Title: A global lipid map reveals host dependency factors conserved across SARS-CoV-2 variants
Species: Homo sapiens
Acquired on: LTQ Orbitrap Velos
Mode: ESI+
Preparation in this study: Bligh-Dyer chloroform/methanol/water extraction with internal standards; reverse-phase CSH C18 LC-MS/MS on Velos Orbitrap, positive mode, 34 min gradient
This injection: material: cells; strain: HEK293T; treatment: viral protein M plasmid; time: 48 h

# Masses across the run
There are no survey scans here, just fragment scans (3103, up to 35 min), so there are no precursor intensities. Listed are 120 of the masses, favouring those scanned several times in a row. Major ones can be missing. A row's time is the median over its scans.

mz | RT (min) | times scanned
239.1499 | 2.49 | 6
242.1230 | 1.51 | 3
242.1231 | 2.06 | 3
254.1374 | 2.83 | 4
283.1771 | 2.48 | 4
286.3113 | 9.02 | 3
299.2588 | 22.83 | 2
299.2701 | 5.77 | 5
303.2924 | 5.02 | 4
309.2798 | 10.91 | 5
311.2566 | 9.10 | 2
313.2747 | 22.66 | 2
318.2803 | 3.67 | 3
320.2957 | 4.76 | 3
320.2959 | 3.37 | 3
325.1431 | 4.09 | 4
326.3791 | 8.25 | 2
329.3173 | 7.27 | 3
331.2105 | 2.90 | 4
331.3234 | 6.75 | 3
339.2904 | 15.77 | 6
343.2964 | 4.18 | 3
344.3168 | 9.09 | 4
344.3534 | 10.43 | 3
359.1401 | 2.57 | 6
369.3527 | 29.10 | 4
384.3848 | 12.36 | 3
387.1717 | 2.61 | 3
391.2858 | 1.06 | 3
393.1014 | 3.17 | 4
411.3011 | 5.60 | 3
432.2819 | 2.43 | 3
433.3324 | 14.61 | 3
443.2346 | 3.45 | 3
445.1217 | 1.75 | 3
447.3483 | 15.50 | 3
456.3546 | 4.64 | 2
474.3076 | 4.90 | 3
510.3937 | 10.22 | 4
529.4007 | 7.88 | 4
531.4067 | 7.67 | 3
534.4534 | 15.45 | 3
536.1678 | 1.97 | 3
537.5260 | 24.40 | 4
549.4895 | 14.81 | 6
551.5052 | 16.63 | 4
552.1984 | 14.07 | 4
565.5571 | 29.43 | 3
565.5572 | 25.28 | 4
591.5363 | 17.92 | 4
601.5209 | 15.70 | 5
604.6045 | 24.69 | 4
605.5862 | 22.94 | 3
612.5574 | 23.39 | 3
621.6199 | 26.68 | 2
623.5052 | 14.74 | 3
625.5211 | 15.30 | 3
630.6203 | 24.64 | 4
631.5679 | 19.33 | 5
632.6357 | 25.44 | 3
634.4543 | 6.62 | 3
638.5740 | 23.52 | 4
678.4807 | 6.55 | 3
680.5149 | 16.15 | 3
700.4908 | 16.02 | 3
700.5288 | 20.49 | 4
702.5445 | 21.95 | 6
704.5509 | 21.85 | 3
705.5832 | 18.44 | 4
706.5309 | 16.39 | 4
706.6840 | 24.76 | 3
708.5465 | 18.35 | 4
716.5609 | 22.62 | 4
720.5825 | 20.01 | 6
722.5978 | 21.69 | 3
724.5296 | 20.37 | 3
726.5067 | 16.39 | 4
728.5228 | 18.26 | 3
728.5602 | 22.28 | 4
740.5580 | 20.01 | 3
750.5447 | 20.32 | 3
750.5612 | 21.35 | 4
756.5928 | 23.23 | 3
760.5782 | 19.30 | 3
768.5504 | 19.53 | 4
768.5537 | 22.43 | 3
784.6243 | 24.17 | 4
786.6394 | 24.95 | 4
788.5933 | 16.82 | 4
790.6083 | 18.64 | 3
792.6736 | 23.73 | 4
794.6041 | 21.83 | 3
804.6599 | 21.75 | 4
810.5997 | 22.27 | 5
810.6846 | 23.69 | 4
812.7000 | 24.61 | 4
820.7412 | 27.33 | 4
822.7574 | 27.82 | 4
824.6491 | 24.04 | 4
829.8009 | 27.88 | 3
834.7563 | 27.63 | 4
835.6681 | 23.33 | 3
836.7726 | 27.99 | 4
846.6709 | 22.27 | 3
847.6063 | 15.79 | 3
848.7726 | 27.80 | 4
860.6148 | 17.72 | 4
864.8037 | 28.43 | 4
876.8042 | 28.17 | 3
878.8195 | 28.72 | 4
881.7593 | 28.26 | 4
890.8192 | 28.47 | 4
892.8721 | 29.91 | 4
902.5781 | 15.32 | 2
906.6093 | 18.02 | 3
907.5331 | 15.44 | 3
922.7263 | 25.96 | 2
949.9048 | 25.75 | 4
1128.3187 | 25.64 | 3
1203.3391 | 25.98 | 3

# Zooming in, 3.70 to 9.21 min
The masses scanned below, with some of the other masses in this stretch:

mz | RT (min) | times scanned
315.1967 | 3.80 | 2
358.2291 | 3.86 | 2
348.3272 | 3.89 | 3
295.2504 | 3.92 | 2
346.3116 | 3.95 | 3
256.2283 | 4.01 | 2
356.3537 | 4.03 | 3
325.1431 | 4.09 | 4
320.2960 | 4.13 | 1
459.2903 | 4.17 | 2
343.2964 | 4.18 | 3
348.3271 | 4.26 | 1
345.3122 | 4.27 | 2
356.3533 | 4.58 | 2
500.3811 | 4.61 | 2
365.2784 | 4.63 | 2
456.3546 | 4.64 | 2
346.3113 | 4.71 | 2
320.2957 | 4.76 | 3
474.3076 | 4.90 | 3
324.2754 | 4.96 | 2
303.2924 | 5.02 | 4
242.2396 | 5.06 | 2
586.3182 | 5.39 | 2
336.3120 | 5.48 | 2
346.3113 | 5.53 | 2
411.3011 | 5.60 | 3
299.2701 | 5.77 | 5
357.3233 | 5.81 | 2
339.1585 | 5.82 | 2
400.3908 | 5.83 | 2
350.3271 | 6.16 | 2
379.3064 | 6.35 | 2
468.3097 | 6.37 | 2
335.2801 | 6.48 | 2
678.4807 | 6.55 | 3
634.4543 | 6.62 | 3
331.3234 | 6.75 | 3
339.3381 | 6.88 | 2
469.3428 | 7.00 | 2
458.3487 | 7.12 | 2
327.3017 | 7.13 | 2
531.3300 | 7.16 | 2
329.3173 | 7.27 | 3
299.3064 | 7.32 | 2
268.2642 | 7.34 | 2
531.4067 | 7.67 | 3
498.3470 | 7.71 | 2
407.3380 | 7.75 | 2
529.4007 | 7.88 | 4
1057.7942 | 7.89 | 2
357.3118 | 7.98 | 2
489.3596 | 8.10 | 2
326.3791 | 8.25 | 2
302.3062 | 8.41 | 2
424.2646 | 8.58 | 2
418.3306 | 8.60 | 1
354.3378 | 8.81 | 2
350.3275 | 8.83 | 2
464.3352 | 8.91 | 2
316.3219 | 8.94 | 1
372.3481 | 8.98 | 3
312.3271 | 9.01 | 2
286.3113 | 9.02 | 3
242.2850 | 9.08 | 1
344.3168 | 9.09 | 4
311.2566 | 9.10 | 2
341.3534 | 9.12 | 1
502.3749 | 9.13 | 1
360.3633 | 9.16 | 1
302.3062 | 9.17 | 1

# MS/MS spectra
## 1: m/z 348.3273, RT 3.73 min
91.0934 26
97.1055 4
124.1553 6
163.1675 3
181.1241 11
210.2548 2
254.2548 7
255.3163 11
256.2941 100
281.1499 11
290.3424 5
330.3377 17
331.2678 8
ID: Ion formula probably C23H42NO+. A better scan would help confirm this. Some main peaks are unassigned, so the spectrum may be mixed.

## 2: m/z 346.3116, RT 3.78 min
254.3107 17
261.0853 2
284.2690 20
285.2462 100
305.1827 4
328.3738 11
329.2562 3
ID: Ion formula probably C23H40NO+.

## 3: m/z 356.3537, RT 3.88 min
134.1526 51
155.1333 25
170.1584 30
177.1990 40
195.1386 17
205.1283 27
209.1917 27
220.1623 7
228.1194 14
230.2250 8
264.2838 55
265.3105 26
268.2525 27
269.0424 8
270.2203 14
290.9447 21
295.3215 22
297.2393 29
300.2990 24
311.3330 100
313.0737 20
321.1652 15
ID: Precursor loses CH3NO to 311.3330. Ion formula probably C22H46NO2+. Some main peaks are unassigned, so the spectrum may be mixed.

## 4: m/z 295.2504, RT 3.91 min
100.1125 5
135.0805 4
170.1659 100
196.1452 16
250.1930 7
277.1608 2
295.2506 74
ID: Fragments with one fitting formula: 170.1659 C9H20N3+, 100.1125 C6H14N+. Tentative formulas, best first: C16H31N4O+ 0.30. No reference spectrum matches.

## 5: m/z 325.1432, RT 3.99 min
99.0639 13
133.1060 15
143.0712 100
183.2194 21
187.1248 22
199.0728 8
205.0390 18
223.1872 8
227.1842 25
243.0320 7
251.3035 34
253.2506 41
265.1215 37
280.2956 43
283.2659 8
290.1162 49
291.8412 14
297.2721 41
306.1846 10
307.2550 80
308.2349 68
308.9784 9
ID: Precursor loses C2H4O2 to 265.1215. Fragments with one fitting formula: 143.0712 C7H11O3+. Formula: undetermined. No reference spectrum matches.

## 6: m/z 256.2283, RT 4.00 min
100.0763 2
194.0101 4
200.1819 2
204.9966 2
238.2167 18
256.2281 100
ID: Precursor loses H2O to 238.2167. Peaks explained: 238.2167 C15H28NO+, 100.0763 C5H10NO+. Ion formula probably C15H30NO2+.

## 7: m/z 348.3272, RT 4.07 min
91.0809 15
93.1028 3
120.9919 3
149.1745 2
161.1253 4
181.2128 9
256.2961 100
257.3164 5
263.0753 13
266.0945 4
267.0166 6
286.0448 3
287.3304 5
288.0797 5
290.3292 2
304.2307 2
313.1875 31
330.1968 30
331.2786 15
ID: Ion formula probably C23H42NO+. A better scan would help confirm this. Some main peaks are unassigned, so the spectrum may be mixed.

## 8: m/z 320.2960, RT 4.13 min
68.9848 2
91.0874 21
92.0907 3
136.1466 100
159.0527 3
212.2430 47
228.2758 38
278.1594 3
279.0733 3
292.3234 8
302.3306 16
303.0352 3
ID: Ion formula probably C21H38NO+. A better scan would help confirm this. Some main peaks are unassigned, so the spectrum may be mixed.

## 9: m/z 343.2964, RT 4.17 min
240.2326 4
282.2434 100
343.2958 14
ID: Ion formula probably C19H39N2O3+.

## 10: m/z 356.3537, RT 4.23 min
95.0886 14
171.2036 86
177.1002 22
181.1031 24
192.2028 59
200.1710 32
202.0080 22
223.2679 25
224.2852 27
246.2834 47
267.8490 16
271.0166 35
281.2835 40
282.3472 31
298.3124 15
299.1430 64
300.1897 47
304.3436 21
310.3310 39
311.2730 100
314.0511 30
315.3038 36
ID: Ion formula probably C22H46NO2+. Some main peaks are unassigned, so the spectrum may be mixed.

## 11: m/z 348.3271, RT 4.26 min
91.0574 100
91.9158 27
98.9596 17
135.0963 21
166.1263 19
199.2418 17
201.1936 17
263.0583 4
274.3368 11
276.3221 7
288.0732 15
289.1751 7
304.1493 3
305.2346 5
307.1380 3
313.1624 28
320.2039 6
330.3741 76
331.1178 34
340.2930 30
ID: The ion is C23H42NO+. A better scan would help confirm this. Some main peaks are unassigned, so the spectrum may be mixed.

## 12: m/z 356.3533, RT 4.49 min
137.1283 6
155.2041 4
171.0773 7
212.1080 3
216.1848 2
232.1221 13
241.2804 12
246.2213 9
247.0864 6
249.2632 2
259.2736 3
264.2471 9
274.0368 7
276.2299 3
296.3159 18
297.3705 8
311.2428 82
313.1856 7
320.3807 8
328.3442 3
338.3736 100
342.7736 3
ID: Ion formula probably C22H46NO2+. Some main peaks are unassigned, so the spectrum may be mixed.

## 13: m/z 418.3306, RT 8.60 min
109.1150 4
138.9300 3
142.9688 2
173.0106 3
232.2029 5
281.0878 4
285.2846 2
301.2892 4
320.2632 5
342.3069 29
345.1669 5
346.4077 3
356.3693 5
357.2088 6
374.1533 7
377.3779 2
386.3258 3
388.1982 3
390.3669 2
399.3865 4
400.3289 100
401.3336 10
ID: The ion is C24H45NNaO3+. Another ion of the same compound would help confirm this. Some main peaks are unassigned, so the spectrum may be mixed.

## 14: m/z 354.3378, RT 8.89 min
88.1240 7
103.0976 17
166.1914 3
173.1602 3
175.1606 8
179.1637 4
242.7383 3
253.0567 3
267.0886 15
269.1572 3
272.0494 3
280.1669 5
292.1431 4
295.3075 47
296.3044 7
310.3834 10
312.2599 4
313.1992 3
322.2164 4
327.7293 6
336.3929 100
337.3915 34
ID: Ion formula probably C22H44NO2+. Some main peaks are unassigned, so the spectrum may be mixed.

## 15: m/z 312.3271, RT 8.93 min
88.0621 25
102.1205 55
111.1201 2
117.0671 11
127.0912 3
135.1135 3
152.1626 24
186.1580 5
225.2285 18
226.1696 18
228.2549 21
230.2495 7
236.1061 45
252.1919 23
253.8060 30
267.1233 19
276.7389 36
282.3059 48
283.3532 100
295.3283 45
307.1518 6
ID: Ion formula probably C20H42NO+. A better scan would help confirm this. Some main peaks are unassigned, so the spectrum may be mixed.

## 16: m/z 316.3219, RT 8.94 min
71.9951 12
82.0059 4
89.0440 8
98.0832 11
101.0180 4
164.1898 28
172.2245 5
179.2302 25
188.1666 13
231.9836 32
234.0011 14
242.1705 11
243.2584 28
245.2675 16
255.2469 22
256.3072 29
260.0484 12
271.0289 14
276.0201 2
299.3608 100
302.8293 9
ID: Ion formula probably C19H42NO2+. Some main peaks are unassigned, so the spectrum may be mixed.

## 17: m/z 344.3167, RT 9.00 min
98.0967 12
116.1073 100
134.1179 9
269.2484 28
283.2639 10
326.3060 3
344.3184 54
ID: Assigned product ions: 283.2639 C18H35O2+, 269.2484 C17H33O2+, 134.1179 C6H16NO2+, 116.1073 C6H14NO+, 98.0967 C6H12N+. Likely formula C20H41NO3 ([M+H]+, ion C20H42NO3+). Class: Fatty Acyls.
Ranked candidates for C20H41NO3 [M+H]+: N,N-bis(2-hydroxypropyl)tetradecanamide, CCCCCCCCCCCCCC(=O)N(CC(C)O)CC(C)O, p=0.26 | other, p=0.74

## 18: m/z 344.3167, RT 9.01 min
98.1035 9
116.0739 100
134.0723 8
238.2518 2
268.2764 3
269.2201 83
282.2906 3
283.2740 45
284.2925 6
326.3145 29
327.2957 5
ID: The ion is C20H42NO3+. Some main peaks are unassigned, so the spectrum may be mixed.

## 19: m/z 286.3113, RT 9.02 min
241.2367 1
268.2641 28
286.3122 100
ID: Ion formula probably C18H40NO+. A better scan would help confirm this.

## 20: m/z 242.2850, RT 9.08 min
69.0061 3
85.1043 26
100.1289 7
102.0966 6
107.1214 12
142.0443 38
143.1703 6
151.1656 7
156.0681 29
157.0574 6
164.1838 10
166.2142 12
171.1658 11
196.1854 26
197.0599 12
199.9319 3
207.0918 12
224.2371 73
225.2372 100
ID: Ion formula probably C16H36N+. Some main peaks are unassigned, so the spectrum may be mixed.

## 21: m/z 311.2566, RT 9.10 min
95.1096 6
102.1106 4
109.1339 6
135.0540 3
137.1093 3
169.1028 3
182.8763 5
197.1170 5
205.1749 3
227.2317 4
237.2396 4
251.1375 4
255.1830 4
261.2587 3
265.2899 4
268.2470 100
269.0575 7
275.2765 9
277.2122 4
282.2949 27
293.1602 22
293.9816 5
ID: Ion formula probably C17H36NaO3+. Another ion of the same compound would help confirm this. Some main peaks are unassigned, so the spectrum may be mixed.

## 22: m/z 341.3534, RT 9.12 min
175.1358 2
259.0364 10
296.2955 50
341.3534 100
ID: Precursor loses C2H7N to 296.2955. Tentatively N-[3-(dimethylamino)propyl]hexadecanamide, CCCCCCCCCCCCCCCC(=O)NCCCN(C)C or a related isomer (C21H44N2O, [M+H]+). Class: Fatty Acyls.

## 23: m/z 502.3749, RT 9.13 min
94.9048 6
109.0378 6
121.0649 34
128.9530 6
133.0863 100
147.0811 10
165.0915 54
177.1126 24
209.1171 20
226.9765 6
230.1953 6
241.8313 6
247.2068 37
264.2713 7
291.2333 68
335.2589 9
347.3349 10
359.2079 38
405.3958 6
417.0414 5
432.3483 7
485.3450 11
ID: Fragments: 359.2079 C18H31O7+, 247.2068 C17H27O+, 209.1171 C12H17O3+, 165.0915 C10H13O2+, 147.0811 C10H11O+, 121.0649 C8H9O+. Tentatively CCCCCCCCCc1ccc(OCCOCCOCCOCCOCCOCCO)cc1 or a related isomer (C27H48O7, [M+NH4]+). Class: Benzene and substituted derivatives.
Ranked candidates for C27H48O7 [M+NH4]+: CCCCCCCCCc1ccc(OCCOCCOCCOCCOCCOCCO)cc1, p=0.37 | CCCCCCC(C)(C)c1ccc(OCCOCCOCCOCCOCCOCCO)cc1, p=0.29 | CCC(C)CCC(CC)c1ccc(OCCOCCOCCOCCOCCOCCO)cc1, p=0.04 | other, p=0.30

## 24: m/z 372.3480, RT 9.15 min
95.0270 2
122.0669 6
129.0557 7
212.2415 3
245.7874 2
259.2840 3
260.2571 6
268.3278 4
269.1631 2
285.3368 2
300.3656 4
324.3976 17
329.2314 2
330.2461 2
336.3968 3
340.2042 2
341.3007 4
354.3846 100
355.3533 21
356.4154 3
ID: Ion formula probably C22H46NO3+. Some main peaks are unassigned, so the spectrum may be mixed.

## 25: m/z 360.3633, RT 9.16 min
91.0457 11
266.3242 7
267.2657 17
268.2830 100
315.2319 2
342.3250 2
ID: Ion formula probably C25H46N+. Some main peaks are unassigned, so the spectrum may be mixed.

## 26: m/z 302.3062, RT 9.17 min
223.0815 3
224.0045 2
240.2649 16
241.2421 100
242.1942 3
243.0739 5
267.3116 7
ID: The ion is C18H40NO2+. A better scan would help confirm this.

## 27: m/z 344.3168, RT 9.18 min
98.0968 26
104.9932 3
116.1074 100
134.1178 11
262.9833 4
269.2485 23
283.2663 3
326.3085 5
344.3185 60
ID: Fragments: 116.1074 C6H14NO+, 98.0968 C6H12N+. Likely formula C20H41NO3 ([M+H]+, ion C20H42NO3+). Class: Fatty Acyls.
Ranked candidates for C20H41NO3 [M+H]+: N,N-bis(2-hydroxypropyl)tetradecanamide, CCCCCCCCCCCCCC(=O)N(CC(C)O)CC(C)O, p=0.26 | other, p=0.74

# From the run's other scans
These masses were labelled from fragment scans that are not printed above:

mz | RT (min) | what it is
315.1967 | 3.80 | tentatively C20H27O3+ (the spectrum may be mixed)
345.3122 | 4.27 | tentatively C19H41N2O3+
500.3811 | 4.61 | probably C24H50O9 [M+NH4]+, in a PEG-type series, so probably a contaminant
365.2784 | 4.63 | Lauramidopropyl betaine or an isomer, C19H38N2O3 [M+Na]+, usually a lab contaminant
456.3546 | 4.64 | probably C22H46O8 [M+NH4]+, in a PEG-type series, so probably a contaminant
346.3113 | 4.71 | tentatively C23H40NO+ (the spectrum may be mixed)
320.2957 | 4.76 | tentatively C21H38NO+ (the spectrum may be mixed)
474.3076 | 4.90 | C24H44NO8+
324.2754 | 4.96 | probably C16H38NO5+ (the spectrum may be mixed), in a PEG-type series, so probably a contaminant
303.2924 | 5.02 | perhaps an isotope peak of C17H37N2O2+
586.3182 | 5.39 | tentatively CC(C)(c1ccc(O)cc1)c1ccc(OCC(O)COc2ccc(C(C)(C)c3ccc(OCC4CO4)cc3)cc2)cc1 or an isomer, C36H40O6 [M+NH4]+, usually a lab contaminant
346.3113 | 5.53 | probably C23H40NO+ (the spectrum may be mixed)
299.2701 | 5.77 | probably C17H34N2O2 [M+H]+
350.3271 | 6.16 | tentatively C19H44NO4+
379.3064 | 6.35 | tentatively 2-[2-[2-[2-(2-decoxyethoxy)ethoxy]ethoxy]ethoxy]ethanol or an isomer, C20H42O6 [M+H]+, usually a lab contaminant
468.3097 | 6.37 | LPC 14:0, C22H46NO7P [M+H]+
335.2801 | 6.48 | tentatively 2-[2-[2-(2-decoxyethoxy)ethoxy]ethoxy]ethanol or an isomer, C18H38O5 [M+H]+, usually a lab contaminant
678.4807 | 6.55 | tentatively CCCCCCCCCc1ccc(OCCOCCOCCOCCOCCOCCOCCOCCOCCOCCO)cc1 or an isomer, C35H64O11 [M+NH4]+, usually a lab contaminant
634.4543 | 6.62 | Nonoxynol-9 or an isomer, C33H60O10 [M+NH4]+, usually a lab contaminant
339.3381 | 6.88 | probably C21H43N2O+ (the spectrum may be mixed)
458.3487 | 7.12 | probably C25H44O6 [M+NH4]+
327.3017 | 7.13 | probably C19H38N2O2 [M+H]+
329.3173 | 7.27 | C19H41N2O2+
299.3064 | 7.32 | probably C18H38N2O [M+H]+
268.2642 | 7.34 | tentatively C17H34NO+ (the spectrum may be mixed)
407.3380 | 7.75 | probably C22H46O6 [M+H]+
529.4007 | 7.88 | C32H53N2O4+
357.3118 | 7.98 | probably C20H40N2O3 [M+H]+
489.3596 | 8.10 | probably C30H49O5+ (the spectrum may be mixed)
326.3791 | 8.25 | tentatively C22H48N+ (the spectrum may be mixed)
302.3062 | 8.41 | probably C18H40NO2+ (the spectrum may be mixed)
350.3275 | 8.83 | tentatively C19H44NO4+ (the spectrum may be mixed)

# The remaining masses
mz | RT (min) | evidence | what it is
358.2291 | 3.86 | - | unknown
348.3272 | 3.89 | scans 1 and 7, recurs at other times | tentatively C23H42NO+ (the spectrum may be mixed) (perhaps background, or a peak's tail)
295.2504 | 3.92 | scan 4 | unknown
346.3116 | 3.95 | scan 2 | tentatively C23H40NO+
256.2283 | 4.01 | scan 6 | tentatively C15H30NO2+
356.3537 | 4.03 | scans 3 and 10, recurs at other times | tentatively C22H46NO2+ (the spectrum may be mixed) (perhaps background, or a peak's tail)
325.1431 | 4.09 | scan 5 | unknown
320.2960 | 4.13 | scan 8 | tentatively C21H38NO+ (the spectrum may be mixed)
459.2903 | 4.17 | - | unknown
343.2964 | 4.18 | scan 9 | tentatively C19H39N2O3+
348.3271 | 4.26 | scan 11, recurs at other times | probably C23H42NO+ (the spectrum may be mixed) (perhaps background, or a peak's tail)
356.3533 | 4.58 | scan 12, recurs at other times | tentatively C22H46NO2+ (the spectrum may be mixed) (perhaps background, or a peak's tail)
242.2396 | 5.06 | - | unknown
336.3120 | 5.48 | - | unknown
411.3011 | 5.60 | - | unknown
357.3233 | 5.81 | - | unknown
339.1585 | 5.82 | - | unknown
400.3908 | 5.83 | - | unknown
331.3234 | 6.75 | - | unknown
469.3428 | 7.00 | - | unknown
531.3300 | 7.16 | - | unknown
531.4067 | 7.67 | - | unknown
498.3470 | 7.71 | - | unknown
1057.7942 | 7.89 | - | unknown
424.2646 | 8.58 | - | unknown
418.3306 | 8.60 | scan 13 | probably C24H45NNaO3+ (the spectrum may be mixed)
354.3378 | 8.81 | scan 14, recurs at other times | tentatively C22H44NO2+ (the spectrum may be mixed) (perhaps background, or a peak's tail)
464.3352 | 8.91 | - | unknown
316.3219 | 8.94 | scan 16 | tentatively C19H42NO2+ (the spectrum may be mixed)
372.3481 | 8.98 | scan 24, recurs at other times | tentatively C22H46NO3+ (the spectrum may be mixed) (perhaps background, or a peak's tail)
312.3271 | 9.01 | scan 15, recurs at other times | tentatively C20H42NO+ (the spectrum may be mixed) (perhaps background, or a peak's tail)
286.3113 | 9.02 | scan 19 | tentatively C18H40NO+
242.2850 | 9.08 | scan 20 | tentatively C16H36N+ (the spectrum may be mixed)
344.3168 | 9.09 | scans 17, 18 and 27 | probably C20H41NO3 [M+H]+
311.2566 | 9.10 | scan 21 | tentatively C17H36NaO3+ (the spectrum may be mixed)
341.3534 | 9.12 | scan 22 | tentatively N-[3-(dimethylamino)propyl]hexadecanamide or an isomer, C21H44N2O [M+H]+, usually a lab contaminant
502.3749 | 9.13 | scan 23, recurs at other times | tentatively CCCCCCCCCc1ccc(OCCOCCOCCOCCOCCOCCO)cc1 or an isomer, C27H48O7 [M+NH4]+, usually a lab contaminant (perhaps background, or a peak's tail)
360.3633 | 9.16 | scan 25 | tentatively C25H46N+ (the spectrum may be mixed)
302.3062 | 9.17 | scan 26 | probably C18H40NO2+